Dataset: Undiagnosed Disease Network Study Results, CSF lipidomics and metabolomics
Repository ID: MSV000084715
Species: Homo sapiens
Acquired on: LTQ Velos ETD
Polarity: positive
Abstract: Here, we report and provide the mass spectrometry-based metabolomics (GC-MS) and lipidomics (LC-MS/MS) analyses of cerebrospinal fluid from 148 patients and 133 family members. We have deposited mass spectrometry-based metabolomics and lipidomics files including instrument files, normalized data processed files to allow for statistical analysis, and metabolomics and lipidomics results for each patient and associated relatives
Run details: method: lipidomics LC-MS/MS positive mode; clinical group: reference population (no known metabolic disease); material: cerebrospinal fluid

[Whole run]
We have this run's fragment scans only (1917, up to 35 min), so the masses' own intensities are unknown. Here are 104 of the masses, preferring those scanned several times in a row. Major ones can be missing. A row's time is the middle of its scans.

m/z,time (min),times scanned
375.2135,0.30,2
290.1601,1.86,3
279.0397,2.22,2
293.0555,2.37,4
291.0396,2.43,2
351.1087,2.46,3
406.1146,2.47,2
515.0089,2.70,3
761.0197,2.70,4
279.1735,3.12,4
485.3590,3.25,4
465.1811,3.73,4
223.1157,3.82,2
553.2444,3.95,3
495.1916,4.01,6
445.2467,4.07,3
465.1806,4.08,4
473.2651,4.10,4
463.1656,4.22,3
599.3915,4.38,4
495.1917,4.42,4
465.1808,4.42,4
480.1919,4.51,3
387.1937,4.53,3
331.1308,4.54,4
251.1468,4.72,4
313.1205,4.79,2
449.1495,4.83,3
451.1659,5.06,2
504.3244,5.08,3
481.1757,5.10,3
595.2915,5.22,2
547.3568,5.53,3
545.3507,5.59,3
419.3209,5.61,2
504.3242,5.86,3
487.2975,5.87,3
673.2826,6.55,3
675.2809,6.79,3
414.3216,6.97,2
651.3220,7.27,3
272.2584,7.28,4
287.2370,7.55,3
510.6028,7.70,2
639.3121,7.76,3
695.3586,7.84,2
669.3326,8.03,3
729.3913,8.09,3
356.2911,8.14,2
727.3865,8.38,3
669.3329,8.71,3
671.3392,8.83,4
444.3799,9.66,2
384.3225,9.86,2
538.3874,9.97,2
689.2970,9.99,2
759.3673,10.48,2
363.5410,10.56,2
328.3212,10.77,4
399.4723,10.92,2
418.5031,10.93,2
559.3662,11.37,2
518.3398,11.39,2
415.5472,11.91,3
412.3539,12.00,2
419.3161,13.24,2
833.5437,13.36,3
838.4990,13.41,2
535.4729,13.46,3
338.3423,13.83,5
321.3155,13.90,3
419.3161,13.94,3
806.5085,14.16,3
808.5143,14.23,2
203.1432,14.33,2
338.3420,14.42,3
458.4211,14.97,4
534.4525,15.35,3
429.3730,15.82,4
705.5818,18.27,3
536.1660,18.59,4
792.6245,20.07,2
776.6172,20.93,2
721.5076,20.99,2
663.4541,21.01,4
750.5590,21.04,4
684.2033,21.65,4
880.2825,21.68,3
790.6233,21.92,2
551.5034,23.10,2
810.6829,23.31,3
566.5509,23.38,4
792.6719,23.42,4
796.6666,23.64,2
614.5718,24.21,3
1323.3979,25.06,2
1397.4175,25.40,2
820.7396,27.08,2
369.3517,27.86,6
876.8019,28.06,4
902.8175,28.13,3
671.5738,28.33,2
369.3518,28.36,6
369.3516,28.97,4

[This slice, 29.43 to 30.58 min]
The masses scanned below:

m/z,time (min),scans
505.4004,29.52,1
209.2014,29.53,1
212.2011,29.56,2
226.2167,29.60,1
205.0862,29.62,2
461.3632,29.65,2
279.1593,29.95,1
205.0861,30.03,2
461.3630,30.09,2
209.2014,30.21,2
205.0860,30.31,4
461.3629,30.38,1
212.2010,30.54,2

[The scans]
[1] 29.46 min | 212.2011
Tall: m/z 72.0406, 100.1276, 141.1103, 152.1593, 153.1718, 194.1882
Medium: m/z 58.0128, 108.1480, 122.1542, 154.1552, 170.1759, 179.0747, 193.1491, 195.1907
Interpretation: Ion formula probably C13H26NO+.

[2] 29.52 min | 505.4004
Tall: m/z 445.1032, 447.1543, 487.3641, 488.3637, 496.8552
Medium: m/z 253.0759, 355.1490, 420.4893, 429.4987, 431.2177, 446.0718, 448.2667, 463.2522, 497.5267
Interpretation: Ion formula probably C30H53N2O4+. This scan alone may not settle the call.

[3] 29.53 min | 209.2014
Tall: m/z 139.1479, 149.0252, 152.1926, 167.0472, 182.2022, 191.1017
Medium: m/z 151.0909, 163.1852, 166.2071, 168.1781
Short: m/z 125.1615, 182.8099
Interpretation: Composition C13H25N2+; not identified further. This scan alone may not settle the call.

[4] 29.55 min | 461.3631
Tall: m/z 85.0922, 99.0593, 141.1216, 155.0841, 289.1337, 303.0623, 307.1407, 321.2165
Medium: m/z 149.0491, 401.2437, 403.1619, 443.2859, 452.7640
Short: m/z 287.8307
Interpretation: Ion formula probably C29H49O4+. This scan alone may not settle the call. Much of the strong signal is not assigned to this ion.

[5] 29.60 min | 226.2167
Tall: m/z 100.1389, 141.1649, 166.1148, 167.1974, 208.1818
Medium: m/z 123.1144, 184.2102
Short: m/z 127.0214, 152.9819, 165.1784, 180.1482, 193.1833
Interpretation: Ion formula probably C14H28NO+. This scan alone may not settle the call.

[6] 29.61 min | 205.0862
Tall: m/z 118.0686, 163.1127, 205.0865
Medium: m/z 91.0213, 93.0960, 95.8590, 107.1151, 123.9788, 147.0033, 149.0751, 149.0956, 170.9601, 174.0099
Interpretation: Ion formula probably C12H13O3+. This scan alone may not settle the call.

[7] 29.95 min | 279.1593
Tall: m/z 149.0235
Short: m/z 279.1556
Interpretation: Ion C16H23O4+, likely [M+H]+ of C16H22O4; structure open. Confidence 0.74. Likely class: Benzene and substituted derivatives.
Peak assignments: m/z 149.0235 C8H5O3+

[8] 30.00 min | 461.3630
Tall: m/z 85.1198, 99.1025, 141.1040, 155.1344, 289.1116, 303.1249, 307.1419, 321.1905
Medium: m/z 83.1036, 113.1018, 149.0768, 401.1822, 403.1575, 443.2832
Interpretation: Ion formula probably C29H49O4+. Another ion of the same compound would help confirm this. Much of the strong signal is not assigned to this ion.

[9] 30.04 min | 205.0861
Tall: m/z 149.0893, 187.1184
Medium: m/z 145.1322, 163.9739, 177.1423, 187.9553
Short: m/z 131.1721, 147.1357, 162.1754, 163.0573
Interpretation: Ion formula probably C12H13O3+. This scan alone may not settle the call. Much of the strong signal is not assigned to this ion.

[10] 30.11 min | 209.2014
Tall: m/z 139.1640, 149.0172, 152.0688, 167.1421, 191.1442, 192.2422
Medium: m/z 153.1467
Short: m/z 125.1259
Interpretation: Reads as siloxane background ion. This scan alone may not settle the call. Confidence 0.93.

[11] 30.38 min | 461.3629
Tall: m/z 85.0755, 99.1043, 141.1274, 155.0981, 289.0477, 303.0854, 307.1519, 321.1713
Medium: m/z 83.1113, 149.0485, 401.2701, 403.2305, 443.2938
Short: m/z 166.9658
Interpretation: Low-mass fragments fit 141.1274 C9H17O+, 85.0755 C4H9N2+.

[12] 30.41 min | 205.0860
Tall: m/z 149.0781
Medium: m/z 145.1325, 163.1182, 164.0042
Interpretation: Composition C12H13O3+; not identified further. This scan alone may not settle the call. Much of the strong signal is not assigned to this ion.

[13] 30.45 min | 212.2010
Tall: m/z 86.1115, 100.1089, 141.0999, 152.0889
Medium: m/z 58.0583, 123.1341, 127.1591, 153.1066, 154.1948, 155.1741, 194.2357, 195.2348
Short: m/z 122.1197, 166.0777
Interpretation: Ion formula probably C13H26NO+. Much of the strong signal is not assigned to this ion.

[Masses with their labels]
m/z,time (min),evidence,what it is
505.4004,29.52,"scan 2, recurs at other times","tentatively C30H53N2O4+ (perhaps background, or a peak's tail)"
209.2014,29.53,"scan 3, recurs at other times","probably C13H25N2+ (perhaps background, or a peak's tail)"
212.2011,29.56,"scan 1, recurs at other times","tentatively C13H26NO+ (perhaps background, or a peak's tail)"
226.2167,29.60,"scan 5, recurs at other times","tentatively C14H28NO+ (perhaps background, or a peak's tail)"
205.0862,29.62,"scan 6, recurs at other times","tentatively C12H13O3+ (perhaps background, or a peak's tail)"
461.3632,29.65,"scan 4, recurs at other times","tentatively C29H49O4+ (the spectrum may be mixed) (perhaps background, or a peak's tail)"
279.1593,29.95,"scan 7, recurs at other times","probably C16H22O4 [M+H]+ (perhaps background, or a peak's tail)"
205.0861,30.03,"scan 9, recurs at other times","tentatively C12H13O3+ (the spectrum may be mixed) (perhaps background, or a peak's tail)"
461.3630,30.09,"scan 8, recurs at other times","tentatively C29H49O4+ (the spectrum may be mixed) (perhaps background, or a peak's tail)"
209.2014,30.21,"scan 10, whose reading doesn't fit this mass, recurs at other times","unlabelled (perhaps background, or a peak's tail)"
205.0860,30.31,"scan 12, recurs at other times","probably C12H13O3+ (the spectrum may be mixed) (perhaps background, or a peak's tail)"
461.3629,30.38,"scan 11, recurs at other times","unlabelled (perhaps background, or a peak's tail)"
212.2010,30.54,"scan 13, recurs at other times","tentatively C13H26NO+ (the spectrum may be mixed) (perhaps background, or a peak's tail)"